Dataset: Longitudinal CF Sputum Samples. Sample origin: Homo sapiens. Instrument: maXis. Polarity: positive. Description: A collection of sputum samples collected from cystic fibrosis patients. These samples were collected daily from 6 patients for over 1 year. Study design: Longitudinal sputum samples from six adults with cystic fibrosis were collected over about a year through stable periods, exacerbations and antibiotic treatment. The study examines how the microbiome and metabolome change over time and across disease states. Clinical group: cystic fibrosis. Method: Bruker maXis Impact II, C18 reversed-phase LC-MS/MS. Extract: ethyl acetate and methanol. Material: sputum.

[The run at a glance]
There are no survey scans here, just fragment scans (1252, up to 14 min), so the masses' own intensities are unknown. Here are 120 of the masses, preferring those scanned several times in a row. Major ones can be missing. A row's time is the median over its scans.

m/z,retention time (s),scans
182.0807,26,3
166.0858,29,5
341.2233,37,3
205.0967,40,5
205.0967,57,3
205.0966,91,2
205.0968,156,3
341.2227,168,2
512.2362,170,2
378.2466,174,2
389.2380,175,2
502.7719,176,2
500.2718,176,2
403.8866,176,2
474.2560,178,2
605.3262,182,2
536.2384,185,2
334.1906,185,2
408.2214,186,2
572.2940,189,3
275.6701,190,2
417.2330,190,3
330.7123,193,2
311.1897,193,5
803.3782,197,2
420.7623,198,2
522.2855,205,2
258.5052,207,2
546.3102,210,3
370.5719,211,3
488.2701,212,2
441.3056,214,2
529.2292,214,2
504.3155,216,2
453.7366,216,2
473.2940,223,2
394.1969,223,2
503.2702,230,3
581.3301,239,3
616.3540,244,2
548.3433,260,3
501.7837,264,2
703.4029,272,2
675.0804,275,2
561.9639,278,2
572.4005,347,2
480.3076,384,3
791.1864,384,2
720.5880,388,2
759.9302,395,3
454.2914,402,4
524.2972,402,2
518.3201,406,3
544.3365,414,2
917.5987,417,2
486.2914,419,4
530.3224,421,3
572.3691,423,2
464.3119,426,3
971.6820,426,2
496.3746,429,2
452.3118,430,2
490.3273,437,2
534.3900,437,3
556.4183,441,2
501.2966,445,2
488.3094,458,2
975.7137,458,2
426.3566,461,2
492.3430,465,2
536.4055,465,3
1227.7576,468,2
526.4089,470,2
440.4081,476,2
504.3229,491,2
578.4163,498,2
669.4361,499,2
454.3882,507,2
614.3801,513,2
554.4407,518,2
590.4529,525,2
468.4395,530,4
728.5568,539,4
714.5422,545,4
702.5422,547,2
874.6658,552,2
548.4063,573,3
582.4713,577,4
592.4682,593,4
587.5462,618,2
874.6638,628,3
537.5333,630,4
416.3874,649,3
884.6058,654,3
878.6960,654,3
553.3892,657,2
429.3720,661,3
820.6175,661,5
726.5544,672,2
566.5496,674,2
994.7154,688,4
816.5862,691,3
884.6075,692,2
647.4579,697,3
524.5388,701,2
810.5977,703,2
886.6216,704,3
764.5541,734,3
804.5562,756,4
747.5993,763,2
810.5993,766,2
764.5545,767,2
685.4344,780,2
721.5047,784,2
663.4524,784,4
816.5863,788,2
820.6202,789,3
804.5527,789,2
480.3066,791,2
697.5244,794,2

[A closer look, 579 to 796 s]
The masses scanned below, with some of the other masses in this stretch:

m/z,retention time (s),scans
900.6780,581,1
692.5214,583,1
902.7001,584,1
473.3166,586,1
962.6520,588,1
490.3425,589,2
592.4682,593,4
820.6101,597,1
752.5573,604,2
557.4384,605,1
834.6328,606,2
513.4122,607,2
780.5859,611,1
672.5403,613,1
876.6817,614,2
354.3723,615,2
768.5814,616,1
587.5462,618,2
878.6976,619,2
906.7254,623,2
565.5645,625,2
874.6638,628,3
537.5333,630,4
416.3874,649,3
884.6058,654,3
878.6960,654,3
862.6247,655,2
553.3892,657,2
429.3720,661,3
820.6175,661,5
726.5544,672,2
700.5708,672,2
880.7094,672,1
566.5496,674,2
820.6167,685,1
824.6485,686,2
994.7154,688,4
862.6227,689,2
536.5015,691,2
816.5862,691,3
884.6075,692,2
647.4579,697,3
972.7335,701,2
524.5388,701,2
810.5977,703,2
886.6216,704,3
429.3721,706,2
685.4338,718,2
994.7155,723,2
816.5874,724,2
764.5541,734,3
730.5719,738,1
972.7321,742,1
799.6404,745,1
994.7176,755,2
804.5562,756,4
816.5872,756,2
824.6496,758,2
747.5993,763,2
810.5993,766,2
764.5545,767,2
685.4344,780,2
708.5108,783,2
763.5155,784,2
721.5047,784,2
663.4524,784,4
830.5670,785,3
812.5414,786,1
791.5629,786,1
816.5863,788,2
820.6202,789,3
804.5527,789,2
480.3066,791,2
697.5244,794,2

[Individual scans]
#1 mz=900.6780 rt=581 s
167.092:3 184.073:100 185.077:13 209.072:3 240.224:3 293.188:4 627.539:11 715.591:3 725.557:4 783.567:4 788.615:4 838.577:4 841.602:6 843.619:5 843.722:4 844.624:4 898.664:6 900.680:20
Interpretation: Ion formula probably C54H95NO7P+. This scan alone may not settle the call. (p = 0.76).
Peaks: 627.539 C44H69NO+•; 783.567 C48H80O6P+; 900.680 precursor

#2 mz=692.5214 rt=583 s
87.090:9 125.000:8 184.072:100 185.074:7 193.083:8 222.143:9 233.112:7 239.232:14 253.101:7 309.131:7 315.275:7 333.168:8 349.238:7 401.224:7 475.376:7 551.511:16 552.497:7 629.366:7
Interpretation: [M+H]+ of PC 29:0, C37H74NO8P (rule-based lipid annotation).
Peaks: 125.000 C2H6O4P+; 349.238 C21H33O4+; 552.497 C34H66NO4+

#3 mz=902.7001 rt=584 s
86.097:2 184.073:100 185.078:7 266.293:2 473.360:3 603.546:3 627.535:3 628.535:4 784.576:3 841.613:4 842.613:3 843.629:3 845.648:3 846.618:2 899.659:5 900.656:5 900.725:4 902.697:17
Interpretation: Ion formula probably C54H97NO7P+. (p = 0.67)

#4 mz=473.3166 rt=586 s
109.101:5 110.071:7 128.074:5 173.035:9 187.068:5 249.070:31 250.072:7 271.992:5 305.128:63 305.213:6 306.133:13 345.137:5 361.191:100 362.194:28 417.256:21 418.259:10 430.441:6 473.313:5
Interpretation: The ion is C29H46O3P+. This scan alone may not settle the call.

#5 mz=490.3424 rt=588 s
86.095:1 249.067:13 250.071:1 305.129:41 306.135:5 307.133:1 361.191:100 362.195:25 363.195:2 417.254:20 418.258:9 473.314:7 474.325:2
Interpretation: Ion formula probably C29H49NO3P+. (p = 0.77). Likely class: Benzene and substituted derivatives. This scan alone may not settle the call.
Chance of each structure for C29H45O3P [M+NH4]+: bis(2,4-ditert-butylphenyl) methyl phosphite, COP(Oc1ccc(C(C)(C)C)cc1C(C)(C)C)Oc1ccc(C(C)(C)C)cc1C(C)(C)C (29%); CC(C)(C)c1ccc(OP(C)(=O)Oc2ccc(C(C)(C)C)cc2C(C)(C)C)c(C(C)(C)C)c1 (8%); other (63%)
Peaks: 249.067 C13H14O3P+; 305.129 C17H22O3P+; 361.191 C21H30O3P+; 417.254 C25H38O3P+ (C4H11N lost)

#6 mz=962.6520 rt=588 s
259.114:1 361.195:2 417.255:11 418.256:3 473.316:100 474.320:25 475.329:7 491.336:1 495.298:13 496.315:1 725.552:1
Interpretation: Ion formula probably C58H94NO6P2+. (p = 0.70). Likely class: Benzene and substituted derivatives. This ion alone may not settle the call.
Peaks: 417.255 C25H38O3P+; 475.329 C22H53O6P2+; 495.298 C24H49O6P2+

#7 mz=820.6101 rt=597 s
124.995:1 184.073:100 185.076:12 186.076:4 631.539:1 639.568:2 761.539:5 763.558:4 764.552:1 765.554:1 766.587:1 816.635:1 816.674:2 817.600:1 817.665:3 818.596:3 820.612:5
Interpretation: A weak lead: PC O-40:7, C48H84NO7P, [M+H]+. What was isolated is the M+2 isotope of that ion. (p = 0.60)

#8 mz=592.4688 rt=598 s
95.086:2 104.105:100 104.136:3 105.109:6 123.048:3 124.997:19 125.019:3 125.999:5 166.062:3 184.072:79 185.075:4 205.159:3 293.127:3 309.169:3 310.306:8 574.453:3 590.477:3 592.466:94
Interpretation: The ion is C32H67NO6P+. This scan alone may not settle the call.

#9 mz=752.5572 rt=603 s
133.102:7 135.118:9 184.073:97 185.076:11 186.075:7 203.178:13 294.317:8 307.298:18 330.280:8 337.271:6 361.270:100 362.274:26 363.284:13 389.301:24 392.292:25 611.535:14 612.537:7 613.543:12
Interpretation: The ion is C43H79NO7P+.

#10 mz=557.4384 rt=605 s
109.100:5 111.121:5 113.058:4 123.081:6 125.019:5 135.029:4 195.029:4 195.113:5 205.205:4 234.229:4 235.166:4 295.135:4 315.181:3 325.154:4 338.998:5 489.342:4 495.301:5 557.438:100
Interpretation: Ion formula probably C30H62NaO7+. This ion alone may not settle the call.

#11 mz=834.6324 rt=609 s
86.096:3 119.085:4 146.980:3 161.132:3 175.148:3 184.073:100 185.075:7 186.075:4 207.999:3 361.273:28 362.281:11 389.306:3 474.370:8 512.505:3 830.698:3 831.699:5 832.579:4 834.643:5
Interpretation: Ion formula probably C49H89NO7P+.
Peaks: 361.273 C23H37O3+; 362.281 C19H41NO3P+; 474.370 C26H53NO4P+; 834.643 precursor

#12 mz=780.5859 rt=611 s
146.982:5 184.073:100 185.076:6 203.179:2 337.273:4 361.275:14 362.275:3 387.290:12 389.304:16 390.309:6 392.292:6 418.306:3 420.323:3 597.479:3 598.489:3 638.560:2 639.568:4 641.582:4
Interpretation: Ion formula probably C45H83NO7P+.
Peaks: 361.275 C23H37O3+; 387.290 C25H39O3+; 389.304 C25H41O3+; 392.292 C20H43NO4P+; 639.568 C43H75O3+

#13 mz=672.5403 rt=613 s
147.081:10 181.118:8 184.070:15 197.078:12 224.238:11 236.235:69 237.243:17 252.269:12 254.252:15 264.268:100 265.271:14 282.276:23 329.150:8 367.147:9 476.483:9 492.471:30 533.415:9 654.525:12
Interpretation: [M+H]+ of HexCer 18:1;O2/14:0, C38H73NO8 (rule-based lipid annotation).
Peaks: 252.269 C17H34N+; 264.268 C18H34N+; 476.483 C32H62NO+

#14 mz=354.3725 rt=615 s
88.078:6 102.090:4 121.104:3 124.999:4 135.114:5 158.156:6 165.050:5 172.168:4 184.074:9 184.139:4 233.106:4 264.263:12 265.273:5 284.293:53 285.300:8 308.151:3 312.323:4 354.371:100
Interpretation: Ion C23H48NO+, likely [M+H]+ of C23H47NO; structure open. (p = 0.90).
Chance of each structure for C23H47NO [M+H]+: N-(3-methylbutyl)octadecanamide, CCCCCCCCCCCCCCCCCC(=O)NCCC(C)C (7%); amylamine-C18:0, CCCCCCCCCCCCCCCCCC(=O)NCCCCC (5%); other (88%)
Peaks: 172.168 C10H22NO+; 284.293 C18H38NO+ (C5H10 lost); 354.371 precursor

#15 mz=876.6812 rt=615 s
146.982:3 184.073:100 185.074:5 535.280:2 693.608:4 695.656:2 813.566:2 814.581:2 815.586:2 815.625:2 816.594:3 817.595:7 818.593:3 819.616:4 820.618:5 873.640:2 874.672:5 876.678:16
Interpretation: Ion C52H95NO7P+, likely [M+H]+ of C52H94NO7P; structure open. (p = 0.82).
Peaks: 820.618 C48H87NO7P+ (C4H8 lost); 876.678 precursor

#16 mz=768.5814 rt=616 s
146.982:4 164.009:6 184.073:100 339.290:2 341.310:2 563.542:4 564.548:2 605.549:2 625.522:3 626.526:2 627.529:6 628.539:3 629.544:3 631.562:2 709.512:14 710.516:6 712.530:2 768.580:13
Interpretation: Ion formula probably C44H81NO7P+. What was isolated is the M+2 isotope of that ion. (p = 0.54)

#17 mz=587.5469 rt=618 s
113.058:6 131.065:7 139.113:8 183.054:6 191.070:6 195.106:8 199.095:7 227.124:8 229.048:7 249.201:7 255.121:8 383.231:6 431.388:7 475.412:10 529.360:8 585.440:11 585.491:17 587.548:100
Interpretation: Ion formula probably C36H72N2NaO2+. This ion alone may not settle the call.

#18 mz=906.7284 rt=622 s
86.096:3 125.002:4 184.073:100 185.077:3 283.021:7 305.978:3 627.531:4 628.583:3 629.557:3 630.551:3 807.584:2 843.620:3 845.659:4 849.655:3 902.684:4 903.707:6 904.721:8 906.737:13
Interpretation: Ion C54H101NO7P+, likely [M+H]+ of C54H100NO7P; structure open. (p = 0.88) Likely class: Glycerophospholipids.

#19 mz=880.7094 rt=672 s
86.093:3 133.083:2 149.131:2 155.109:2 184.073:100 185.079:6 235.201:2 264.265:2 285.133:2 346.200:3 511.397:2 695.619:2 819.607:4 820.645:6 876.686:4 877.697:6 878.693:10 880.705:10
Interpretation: Level 3: PC O-44:4 | C52H98NO7P | [M+H]+.

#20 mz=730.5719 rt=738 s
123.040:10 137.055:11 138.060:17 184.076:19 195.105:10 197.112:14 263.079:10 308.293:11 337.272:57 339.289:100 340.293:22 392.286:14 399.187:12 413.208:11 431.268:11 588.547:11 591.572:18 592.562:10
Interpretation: Ion formula probably C41H81NO7P+. (p = 0.85). Likely class: Glycerophospholipids.
Peaks: 308.293 C20H38NO+; 337.272 C21H37O3+; 339.289 C21H39O3+; 588.547 C35H75NO3P+; 591.572 C39H75O3+

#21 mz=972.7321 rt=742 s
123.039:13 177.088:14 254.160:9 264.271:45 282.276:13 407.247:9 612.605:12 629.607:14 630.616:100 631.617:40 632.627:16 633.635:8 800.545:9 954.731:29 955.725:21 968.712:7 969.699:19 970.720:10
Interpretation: Ion C54H102NO13+, likely [M+H]+ of C54H101NO13; structure open.

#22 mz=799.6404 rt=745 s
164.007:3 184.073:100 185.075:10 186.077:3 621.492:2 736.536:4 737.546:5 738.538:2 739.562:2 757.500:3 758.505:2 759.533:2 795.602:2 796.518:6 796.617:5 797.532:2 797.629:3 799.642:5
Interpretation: A weak lead: PC O-38:3, C46H88NO7P, [M+H]+. What was isolated is the M+1 isotope of that ion. (p = 0.65)

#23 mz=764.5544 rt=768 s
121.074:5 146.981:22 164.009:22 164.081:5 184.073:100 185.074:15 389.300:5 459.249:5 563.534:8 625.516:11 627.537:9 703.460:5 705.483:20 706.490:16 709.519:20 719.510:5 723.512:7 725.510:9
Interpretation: The ion is C42H80NNaO7P+. (p = 0.97). Likely class: Glycerophospholipids. This ion alone may not settle the call.
Peaks: 146.981 C2H5NaO4P+; 563.534 C35H72NaO3+; 705.483 C39H71NaO7P+ (C3H9N lost); 706.490 C39H72NaO7P+•

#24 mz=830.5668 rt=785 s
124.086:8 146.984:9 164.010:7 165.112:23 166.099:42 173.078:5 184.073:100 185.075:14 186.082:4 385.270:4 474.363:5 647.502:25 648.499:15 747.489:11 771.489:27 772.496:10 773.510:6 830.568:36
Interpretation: Ion C48H81NO8P+, likely [M+H]+ of C48H80NO8P; structure open. (p = 0.74). Likely class: Glycerophospholipids.
Peaks: 146.984 C4H4O4P+; 164.010 C4H7NO4P+; 165.112 C7H17O4+; 385.270 C18H42O6P+; 648.499 C42H66NO4+; 773.510 C45H74O8P+ (C3H7N lost); 830.568 precursor

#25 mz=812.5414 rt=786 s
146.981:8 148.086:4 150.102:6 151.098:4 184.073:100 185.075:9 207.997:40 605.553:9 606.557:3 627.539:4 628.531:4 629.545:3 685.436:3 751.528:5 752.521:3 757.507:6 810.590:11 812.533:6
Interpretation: Likely the lipid PS 38:4 (C44H78NO10P, [M+H]+). (p = 0.86).
Peaks: 628.531 C40H70NO4+; 751.528 C43H76O8P+ (CH3NO2 lost); 812.533 precursor

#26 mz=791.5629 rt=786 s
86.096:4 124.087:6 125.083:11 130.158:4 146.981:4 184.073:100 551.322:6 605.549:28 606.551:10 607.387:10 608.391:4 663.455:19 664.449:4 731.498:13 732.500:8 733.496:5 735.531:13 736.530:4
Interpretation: A weak lead: PC 34:2;O2, C42H80NO10P, [M+H]+. What was isolated is the M+1 isotope of that ion. (p = 0.52)

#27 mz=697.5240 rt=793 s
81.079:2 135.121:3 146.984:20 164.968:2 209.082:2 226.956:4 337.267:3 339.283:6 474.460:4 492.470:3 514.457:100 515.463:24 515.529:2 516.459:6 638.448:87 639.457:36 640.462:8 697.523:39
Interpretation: Lipid SM 32:1;O2 (C37H75N2O6P, [M+Na]+); chains and positions are not fixed. (p = 0.93).
Peaks: 146.984 C4H4O4P+; 514.457 C32H61NNaO2+; 638.448 C34H66NNaO6P+ (C3H9N lost); 697.523 precursor

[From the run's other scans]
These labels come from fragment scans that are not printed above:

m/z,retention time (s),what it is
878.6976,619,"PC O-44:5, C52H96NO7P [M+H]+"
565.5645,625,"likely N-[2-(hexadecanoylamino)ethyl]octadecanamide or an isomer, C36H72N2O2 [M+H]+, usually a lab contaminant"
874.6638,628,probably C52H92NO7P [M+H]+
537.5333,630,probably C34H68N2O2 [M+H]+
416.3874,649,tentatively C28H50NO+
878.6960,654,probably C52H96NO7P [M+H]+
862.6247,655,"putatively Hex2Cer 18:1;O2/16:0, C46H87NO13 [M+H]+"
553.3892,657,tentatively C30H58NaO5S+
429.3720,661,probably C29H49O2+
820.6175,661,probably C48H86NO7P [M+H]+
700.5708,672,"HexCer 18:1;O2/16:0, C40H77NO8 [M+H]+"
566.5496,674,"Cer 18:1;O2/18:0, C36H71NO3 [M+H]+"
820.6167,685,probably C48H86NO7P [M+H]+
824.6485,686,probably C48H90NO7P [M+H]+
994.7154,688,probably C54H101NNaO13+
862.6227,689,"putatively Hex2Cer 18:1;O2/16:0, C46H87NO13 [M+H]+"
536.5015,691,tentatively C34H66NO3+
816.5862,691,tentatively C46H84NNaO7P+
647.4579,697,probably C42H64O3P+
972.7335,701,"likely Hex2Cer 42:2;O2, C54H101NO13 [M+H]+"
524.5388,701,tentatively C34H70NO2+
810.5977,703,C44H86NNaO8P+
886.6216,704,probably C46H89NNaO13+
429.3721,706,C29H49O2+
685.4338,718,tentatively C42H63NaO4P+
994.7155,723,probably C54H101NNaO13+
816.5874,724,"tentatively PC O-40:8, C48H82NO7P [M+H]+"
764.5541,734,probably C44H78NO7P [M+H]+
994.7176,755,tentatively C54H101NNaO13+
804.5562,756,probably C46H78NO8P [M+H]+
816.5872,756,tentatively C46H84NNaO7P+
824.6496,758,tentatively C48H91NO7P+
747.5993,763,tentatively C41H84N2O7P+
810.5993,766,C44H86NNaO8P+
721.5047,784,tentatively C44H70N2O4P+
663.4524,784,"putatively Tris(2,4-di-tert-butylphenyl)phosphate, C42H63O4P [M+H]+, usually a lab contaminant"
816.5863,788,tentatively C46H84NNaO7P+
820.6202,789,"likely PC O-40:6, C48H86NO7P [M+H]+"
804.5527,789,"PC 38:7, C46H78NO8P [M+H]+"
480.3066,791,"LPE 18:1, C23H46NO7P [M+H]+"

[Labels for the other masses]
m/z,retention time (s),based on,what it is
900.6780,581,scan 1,tentatively C54H95NO7P+
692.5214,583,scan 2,"PC 29:0, C37H74NO8P [M+H]+"
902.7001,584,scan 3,tentatively C54H97NO7P+
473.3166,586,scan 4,probably C29H46O3P+
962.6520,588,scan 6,tentatively C58H94NO6P2+
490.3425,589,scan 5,tentatively C29H49NO3P+
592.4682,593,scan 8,probably C32H67NO6P+
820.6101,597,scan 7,perhaps an isotope peak of C48H85NO7P+
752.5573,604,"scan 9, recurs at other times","probably C43H79NO7P+ (perhaps background, or a peak's tail)"
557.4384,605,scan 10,tentatively C30H62NaO7+
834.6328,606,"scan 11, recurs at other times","tentatively C49H89NO7P+ (perhaps background, or a peak's tail)"
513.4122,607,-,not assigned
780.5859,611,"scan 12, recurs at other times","tentatively C45H83NO7P+ (perhaps background, or a peak's tail)"
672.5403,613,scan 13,"HexCer 18:1;O2/14:0, C38H73NO8 [M+H]+"
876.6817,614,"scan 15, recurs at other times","probably C52H94NO7P [M+H]+ (perhaps background, or a peak's tail)"
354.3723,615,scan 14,probably C23H47NO [M+H]+
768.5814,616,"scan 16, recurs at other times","perhaps an isotope peak of C44H81NO7P+ (perhaps background, or a peak's tail)"
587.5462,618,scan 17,tentatively C36H72N2NaO2+
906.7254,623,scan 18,probably C54H100NO7P [M+H]+
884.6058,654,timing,probably [M+Na]+ of the molecule that gives 862.6247 (putatively Hex2Cer 18:1;O2/16:0)
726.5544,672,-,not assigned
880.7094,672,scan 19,"PC O-44:4, C52H98NO7P [M+H]+"
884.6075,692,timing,probably [M+Na]+ of the molecule that gives 862.6227 (putatively Hex2Cer 18:1;O2/16:0)
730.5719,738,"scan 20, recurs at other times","tentatively C41H81NO7P+ (perhaps background, or a peak's tail)"
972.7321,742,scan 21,probably C54H101NO13 [M+H]+
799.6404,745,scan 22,perhaps an isotope peak of C46H89NO7P+
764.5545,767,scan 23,probably C42H80NNaO7P+
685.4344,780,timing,"probably [M+Na]+ of the molecule that gives 663.4524 (putatively Tris(2,4-di-tert-butylphenyl)phosphate), usually a lab contaminant"
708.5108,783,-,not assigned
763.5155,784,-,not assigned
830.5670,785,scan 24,probably C48H80NO8P [M+H]+
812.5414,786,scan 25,"likely PS 38:4, C44H78NO10P [M+H]+"
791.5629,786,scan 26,perhaps an isotope peak of C42H81NO10P+
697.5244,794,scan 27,"SM 32:1;O2, C37H75N2O6P [M+Na]+"

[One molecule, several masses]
- At 655 s, 2 masses probably come from one molecule, putatively Hex2Cer 18:1;O2/16:0 (C46H87NO13): 862.6247 [M+H]+ and 884.6058 [M+Na]+.
- At 689 s, 2 masses probably come from one molecule, putatively Hex2Cer 18:1;O2/16:0 (C46H87NO13): 862.6227 [M+H]+ and 884.6075 [M+Na]+.
- At 784 s, 2 masses probably come from one molecule, putatively Tris(2,4-di-tert-butylphenyl)phosphate (C42H63O4P), usually a lab contaminant: 663.4524 [M+H]+ and 685.4344 [M+Na]+.